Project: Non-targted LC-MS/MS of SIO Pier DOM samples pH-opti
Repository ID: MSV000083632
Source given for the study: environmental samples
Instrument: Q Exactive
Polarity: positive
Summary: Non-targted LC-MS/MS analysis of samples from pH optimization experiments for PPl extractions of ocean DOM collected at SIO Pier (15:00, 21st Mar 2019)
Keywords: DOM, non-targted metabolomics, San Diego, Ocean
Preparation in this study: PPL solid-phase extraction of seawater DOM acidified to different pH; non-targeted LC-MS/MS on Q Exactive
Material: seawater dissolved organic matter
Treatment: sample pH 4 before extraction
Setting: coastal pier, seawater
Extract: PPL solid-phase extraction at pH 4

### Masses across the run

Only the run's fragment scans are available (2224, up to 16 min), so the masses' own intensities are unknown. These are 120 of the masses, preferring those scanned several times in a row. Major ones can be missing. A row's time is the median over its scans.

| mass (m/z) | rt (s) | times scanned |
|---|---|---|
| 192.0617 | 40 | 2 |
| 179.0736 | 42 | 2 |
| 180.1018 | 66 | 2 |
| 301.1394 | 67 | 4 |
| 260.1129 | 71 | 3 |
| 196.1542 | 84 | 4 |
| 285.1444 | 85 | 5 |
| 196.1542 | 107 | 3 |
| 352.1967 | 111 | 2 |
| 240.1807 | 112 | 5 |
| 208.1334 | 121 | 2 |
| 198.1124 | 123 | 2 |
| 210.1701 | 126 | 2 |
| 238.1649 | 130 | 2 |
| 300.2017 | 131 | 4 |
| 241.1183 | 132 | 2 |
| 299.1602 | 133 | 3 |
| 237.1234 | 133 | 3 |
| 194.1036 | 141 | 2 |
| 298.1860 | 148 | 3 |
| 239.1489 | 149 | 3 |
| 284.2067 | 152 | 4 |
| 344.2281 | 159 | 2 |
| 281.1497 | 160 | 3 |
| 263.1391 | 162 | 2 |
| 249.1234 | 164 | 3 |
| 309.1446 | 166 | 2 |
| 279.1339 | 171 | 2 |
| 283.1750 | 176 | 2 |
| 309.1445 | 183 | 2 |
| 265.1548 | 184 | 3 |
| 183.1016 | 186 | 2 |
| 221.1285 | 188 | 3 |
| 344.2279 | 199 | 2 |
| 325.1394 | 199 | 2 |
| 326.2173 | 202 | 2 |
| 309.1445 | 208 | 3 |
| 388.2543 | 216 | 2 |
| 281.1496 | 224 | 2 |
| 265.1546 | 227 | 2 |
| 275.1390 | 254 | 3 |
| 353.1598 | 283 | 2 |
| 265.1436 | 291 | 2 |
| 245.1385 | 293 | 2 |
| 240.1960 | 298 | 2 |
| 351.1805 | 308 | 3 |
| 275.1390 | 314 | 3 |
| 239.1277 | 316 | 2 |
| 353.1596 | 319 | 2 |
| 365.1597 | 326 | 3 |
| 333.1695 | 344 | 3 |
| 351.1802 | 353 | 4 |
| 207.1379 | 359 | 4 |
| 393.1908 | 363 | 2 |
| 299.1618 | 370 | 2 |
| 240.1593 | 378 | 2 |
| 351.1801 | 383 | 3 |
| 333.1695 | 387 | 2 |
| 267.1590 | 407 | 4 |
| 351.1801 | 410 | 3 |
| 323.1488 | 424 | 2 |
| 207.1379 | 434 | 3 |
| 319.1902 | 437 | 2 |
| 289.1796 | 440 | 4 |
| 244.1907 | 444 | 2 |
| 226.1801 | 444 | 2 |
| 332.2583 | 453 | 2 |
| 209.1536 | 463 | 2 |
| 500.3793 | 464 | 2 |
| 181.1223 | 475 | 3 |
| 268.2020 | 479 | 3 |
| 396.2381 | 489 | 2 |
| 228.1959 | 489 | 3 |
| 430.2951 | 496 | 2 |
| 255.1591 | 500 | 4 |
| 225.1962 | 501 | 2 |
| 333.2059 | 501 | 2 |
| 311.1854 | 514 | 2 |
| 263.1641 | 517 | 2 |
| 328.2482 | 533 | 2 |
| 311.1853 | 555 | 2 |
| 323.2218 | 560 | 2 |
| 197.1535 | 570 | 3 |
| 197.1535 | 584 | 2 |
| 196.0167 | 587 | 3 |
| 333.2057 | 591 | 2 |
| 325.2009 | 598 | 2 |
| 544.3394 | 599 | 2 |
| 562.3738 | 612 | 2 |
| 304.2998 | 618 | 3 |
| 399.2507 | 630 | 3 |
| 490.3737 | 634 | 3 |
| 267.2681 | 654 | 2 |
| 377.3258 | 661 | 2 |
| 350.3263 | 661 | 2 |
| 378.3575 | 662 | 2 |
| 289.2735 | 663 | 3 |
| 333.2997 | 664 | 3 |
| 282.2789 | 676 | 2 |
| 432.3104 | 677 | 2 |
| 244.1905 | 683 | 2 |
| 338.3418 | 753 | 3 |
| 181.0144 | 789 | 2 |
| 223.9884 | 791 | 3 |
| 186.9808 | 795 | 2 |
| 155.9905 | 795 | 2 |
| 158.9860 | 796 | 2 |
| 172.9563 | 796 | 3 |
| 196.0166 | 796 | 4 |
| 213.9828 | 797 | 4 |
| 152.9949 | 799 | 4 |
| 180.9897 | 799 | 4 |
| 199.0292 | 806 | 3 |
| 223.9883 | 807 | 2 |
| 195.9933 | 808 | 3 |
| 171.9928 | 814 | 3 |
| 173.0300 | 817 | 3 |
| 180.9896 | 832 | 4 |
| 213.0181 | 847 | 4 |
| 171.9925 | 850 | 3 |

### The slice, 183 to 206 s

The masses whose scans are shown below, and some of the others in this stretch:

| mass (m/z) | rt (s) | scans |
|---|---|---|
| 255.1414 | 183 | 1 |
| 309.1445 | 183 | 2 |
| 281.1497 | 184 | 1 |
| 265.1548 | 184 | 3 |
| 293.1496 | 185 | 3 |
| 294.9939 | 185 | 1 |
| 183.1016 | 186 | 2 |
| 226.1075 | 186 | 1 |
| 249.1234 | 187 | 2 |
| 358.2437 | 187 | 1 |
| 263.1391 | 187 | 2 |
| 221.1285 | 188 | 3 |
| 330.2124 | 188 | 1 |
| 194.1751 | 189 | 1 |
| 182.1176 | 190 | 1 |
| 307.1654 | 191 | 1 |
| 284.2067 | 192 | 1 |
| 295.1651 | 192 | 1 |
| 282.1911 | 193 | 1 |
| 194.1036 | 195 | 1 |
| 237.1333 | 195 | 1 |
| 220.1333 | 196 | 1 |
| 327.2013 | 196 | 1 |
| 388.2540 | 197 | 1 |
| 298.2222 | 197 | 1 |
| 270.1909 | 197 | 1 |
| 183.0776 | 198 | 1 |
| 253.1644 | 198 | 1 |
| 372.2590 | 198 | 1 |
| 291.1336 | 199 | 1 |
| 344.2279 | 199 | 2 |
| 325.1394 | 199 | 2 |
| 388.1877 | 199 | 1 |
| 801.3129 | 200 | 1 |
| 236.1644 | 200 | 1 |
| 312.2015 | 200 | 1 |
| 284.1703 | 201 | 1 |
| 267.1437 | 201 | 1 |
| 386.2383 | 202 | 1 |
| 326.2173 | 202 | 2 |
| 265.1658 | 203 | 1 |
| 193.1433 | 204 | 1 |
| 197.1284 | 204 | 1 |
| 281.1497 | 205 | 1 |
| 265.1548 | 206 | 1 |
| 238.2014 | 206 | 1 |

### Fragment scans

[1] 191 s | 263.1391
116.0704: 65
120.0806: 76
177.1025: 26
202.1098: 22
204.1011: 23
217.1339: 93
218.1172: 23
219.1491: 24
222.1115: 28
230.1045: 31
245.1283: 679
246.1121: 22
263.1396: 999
Composition C14H19N2O3+; not identified further.

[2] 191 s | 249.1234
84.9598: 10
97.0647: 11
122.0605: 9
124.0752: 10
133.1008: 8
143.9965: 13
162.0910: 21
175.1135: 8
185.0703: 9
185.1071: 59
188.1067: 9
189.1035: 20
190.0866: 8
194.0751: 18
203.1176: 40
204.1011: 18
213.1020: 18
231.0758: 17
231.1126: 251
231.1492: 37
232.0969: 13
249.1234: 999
Composition C13H17N2O3+; not identified further.

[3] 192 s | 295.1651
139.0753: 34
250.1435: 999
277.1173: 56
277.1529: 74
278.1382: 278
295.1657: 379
Fragment formulas: 278.1382 C15H20NO4+, 250.1435 C14H20NO3+. Composition C15H23N2O4+; not identified further.

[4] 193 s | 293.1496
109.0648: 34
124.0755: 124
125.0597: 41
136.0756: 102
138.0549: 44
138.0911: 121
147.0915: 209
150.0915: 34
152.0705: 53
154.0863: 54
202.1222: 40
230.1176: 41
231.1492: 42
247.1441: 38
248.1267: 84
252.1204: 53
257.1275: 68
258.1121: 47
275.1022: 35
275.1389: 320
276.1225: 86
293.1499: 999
Composition C15H21N2O4+; not identified further.

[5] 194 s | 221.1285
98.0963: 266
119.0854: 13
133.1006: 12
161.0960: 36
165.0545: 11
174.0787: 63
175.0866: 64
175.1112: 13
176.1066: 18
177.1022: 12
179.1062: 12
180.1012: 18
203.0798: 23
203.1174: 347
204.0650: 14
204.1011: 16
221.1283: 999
Assigned ions: 203.1174 C12H15N2O+, 175.0866 C10H11N2O+, 98.0963 C6H12N+. Composition C12H17N2O2+; not identified further.

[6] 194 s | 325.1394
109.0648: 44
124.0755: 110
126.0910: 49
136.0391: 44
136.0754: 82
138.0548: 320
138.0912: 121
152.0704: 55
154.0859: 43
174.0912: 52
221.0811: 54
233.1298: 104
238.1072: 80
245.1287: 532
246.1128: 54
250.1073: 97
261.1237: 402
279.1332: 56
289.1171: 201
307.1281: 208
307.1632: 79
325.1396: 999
Composition C15H21N2O6+; not identified further.

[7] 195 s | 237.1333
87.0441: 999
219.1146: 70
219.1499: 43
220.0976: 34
Ion C10H21O6+, likely [M+H]+ of C10H20O6; structure open.
Candidates for C10H20O6 [M+H]+, with the chance of each:
2-[2-[2-(2-hydroxyethoxy)ethoxy]ethoxy]ethyl acetate, CC(=O)OCCOCCOCCOCCO (in silico), p=0.18
something else, p=0.82

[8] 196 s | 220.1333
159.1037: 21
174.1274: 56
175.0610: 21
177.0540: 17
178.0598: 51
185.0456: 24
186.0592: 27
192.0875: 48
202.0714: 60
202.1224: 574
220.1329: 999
Tentative composition C13H18NO2+. The call may need more than this one scan.

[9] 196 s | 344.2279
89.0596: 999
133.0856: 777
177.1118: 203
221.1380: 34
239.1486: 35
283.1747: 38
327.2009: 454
Fragment formulas: 327.2009 C14H31O8+, 177.1118 C8H17O4+, 133.0856 C6H13O3+, 89.0596 C4H9O2+. C14H30O8, seen as [M+NH4]+; assigned to heptaethylene glycol, OCCOCCOCCOCCOCCOCCOCCO.
Candidates for C14H30O8 [M+NH4]+, with the chance of each:
heptaethylene glycol, OCCOCCOCCOCCOCCOCCOCCO, p=0.96
something else, p=0.04

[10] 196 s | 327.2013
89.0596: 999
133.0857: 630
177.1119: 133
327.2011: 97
Comes out with scan 9, and the two masses fit one molecule, C14H30O8, as [M+NH4]+ there and [M+H]+ here. That would make the ion C14H31O8+.

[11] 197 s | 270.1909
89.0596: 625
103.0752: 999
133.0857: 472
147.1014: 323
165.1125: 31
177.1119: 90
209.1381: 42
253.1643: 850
Assigned ions: 253.1643 C11H25O6+, 103.0752 C5H11O2+. C11H24O6, seen as [M+NH4]+; assigned to 2,5,8,11,14-Pentaoxahexadecan-16-ol, COCCOCCOCCOCCOCCO.
Candidates for C11H24O6 [M+NH4]+, with the chance of each:
2,5,8,11,14-Pentaoxahexadecan-16-ol, COCCOCCOCCOCCOCCO, p=0.95
something else, p=0.05

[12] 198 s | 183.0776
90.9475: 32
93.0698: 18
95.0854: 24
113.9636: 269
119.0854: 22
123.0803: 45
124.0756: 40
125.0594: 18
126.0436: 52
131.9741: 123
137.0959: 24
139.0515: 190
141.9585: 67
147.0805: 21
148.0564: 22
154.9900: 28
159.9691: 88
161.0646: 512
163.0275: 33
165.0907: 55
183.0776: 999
Tentative composition C6H16O4P+. The call may need more than this one scan.

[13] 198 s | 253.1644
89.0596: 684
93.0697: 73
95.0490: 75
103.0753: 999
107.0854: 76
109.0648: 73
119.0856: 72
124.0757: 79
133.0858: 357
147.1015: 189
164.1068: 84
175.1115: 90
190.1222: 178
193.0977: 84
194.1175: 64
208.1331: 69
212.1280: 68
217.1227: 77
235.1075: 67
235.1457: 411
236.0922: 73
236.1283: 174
Comes out with scan 11, and the two masses fit one molecule, C11H24O6, as [M+NH4]+ there and [M+H]+ here. Without that clue: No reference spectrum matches. Formula: undetermined. Fragments with one fitting formula: 164.1068 C10H14NO+, 147.1015 C7H15O3+, 133.0858 C6H13O3+, 103.0753 C5H11O2+, 89.0596 C4H9O2+. Possible markers: 133.0858 (polyethylene glycol unit), 89.0596 (polyethylene glycol unit).

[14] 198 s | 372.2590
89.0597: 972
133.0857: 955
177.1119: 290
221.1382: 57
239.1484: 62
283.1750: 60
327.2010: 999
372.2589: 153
Ion C16H38NO8+, likely [M+NH4]+ of C16H34O8; structure open.
Candidates for C16H34O8 [M+NH4]+, with the chance of each:
CCOCCOCCOCCOCCOCCOCCOCCO, p=0.20
something else, p=0.80

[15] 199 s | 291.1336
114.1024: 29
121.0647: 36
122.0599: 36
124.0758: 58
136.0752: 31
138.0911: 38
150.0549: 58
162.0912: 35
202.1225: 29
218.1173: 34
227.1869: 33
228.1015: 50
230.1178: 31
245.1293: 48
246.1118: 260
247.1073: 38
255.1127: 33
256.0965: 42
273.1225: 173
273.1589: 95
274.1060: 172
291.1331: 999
Composition C15H19N2O4+; not identified further.

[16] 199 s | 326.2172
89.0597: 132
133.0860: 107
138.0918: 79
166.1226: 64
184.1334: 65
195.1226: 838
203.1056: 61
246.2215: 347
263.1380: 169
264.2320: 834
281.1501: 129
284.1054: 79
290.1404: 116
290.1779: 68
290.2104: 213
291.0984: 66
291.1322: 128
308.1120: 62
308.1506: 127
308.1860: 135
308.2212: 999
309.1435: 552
Tentative composition C14H32NO7+. This scan alone may not settle the call.

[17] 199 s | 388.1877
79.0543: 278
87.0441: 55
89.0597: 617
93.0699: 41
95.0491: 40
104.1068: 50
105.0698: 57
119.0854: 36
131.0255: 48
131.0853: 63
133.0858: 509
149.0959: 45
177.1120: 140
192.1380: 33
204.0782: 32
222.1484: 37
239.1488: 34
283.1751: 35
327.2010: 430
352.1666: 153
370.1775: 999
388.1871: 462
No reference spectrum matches. Ranked ion formulas (unconfirmed): C18H31NO6P+, score 0.51. The first would be C18H30NO6P as [M+H]+. Mass differences fit H2O to 370.1775, 2 H2O to 352.1666. Fragments with one fitting formula: 133.0858 C6H13O3+, 131.0853 C10H11+, 105.0698 C8H9+, 89.0597 C4H9O2+, 79.0543 C6H7+. Possible markers: 133.0858 (polyethylene glycol unit), 89.0597 (polyethylene glycol unit).

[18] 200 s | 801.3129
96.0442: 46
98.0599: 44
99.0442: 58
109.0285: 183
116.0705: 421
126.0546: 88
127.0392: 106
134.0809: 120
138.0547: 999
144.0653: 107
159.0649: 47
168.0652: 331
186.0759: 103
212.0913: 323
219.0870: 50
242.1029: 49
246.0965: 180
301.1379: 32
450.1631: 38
Tentative composition C32H53N2O21+.

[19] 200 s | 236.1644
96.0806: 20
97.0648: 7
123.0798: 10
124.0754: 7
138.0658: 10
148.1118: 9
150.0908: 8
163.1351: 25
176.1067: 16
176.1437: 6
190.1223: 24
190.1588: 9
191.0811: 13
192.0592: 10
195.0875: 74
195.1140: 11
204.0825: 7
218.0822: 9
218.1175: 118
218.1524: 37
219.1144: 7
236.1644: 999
Tentative composition C14H22NO2+.

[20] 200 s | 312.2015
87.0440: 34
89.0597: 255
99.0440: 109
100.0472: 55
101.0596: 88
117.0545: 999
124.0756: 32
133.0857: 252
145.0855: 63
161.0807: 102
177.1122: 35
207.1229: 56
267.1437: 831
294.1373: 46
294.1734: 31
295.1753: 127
Ion C13H30NO7+, likely [M+NH4]+ of C13H26O7; structure open.
Candidates for C13H26O7 [M+NH4]+, with the chance of each:
CCOCCOCCOCCOCCOCC(=O)OC, p=0.08
CCOC(=O)CCOCCOCCOCCOCCO, p=0.07
something else, p=0.85

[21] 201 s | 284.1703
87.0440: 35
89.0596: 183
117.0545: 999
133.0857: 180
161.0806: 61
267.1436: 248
[M+NH4]+ of C11H22O7; best candidate, uncertain: COC(=O)COCCOCCOCCOCCO.
Candidates for C11H22O7 [M+NH4]+, with the chance of each:
COC(=O)COCCOCCOCCOCCO, p=0.69
something else, p=0.31

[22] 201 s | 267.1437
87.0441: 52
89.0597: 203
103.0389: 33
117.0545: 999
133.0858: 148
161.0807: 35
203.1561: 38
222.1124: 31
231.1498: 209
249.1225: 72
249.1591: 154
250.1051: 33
Appears at about the same time as scan 21, and the two masses fit one molecule, C11H22O7, as [M+NH4]+ there and [M+H]+ here. That would make the ion C11H23O7+.

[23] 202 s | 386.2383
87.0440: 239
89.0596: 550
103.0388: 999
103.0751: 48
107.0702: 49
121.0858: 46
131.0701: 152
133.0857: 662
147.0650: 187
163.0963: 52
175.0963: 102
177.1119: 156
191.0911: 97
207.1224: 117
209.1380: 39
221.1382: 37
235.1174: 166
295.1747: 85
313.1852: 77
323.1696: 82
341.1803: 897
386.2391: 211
Peaks explained: 341.1803 C14H29O9+, 133.0857 C6H13O3+, 103.0388 C4H7O3+, 89.0596 C4H9O2+. Ion C16H36NO9+, likely [M+NH4]+ of C16H32O9; structure open.
Candidates for C16H32O9 [M+NH4]+, with the chance of each:
CCOC(=O)COCCOCCOCCOCCOCCOCCO, p=0.14
something else, p=0.86

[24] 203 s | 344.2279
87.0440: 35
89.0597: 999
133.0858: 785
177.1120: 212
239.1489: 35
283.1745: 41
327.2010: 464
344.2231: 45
C14H30O8, seen as [M+NH4]+; assigned to heptaethylene glycol, OCCOCCOCCOCCOCCOCCOCCO.
Candidates for C14H30O8 [M+NH4]+, with the chance of each:
heptaethylene glycol, OCCOCCOCCOCCOCCOCCOCCO, p=0.96
something else, p=0.04

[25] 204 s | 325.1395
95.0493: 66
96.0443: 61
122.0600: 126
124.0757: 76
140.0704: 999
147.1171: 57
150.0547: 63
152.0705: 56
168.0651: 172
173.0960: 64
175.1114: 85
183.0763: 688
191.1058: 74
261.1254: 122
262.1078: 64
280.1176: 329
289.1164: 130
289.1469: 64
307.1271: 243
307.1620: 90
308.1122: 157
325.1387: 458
Ion C15H21N2O6+, likely [M+H]+ of C15H20N2O6; structure open.

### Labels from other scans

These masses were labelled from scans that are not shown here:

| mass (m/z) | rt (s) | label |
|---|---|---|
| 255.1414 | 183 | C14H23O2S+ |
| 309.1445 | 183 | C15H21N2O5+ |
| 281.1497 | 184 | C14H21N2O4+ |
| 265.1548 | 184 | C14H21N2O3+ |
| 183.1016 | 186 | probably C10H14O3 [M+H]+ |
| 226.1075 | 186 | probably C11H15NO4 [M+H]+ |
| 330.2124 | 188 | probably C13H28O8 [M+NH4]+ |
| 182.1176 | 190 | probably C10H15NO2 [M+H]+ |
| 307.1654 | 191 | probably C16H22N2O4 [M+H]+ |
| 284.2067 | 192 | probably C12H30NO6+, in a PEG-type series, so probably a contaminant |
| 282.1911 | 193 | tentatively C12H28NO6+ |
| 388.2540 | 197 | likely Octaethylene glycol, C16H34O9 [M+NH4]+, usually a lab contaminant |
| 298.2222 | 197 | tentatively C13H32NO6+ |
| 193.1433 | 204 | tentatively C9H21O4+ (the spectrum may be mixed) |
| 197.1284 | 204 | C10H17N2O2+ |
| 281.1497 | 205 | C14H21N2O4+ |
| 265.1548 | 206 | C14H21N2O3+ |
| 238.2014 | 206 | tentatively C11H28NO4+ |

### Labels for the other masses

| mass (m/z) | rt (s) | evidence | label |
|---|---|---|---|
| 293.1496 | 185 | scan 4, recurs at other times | C15H21N2O4+ (perhaps background, or a peak's tail) |
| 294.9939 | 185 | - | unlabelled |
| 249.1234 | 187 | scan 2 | C13H17N2O3+ |
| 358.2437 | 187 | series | likely an ethoxylated polymer, in a series with steps of C2H4O |
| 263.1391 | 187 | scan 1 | C14H19N2O3+ |
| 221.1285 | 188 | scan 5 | C12H17N2O2+ |
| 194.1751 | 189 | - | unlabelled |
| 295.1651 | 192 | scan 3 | C15H23N2O4+ |
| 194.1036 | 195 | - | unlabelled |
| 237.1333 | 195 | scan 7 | probably C10H20O6 [M+H]+ |
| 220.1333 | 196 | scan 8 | tentatively C13H18NO2+ |
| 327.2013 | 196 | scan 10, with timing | probably [M+H]+ of the molecule that gives 344.2279 (heptaethylene glycol), usually a lab contaminant |
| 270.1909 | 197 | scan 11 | 2,5,8,11,14-Pentaoxahexadecan-16-ol, C11H24O6 [M+NH4]+, usually a lab contaminant |
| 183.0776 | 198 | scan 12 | tentatively C6H16O4P+ |
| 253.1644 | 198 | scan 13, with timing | probably [M+H]+ of the molecule that gives 270.1909 (2,5,8,11,14-Pentaoxahexadecan-16-ol), usually a lab contaminant |
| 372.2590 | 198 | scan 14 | probably C16H34O8 [M+NH4]+, in a PEG-type series, so probably a contaminant |
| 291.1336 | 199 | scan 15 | C15H19N2O4+ |
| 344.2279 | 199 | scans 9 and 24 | heptaethylene glycol, C14H30O8 [M+NH4]+, usually a lab contaminant |
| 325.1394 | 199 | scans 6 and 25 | probably C15H20N2O6 [M+H]+ |
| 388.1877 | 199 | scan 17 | unlabelled |
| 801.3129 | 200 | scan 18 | tentatively C32H53N2O21+ |
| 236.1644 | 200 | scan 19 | tentatively C14H22NO2+ |
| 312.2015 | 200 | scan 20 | probably C13H26O7 [M+NH4]+ |
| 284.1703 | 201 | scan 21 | tentatively COC(=O)COCCOCCOCCOCCO, C11H22O7 [M+NH4]+, usually a lab contaminant |
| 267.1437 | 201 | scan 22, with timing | probably [M+H]+ of the molecule that gives 284.1703 (tentatively COC(=O)COCCOCCOCCOCCO), usually a lab contaminant |
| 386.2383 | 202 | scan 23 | probably C16H32O9 [M+NH4]+, in a PEG-type series, so probably a contaminant |
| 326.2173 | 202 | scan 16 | tentatively C14H32NO7+ |
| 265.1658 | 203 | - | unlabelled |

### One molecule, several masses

- At 197 s, 2 masses probably come from one molecule, 2,5,8,11,14-Pentaoxahexadecan-16-ol (C11H24O6), usually a lab contaminant: 270.1909 [M+NH4]+ and 253.1644 [M+H]+.
- At 199 s, 2 masses probably come from one molecule, heptaethylene glycol (C14H30O8), usually a lab contaminant: 344.2279 [M+NH4]+ and 327.2013 [M+H]+.
- At 201 s, 2 masses probably come from one molecule, tentatively COC(=O)COCCOCCOCCOCCO (C11H22O7), usually a lab contaminant: 284.1703 [M+NH4]+ and 267.1437 [M+H]+.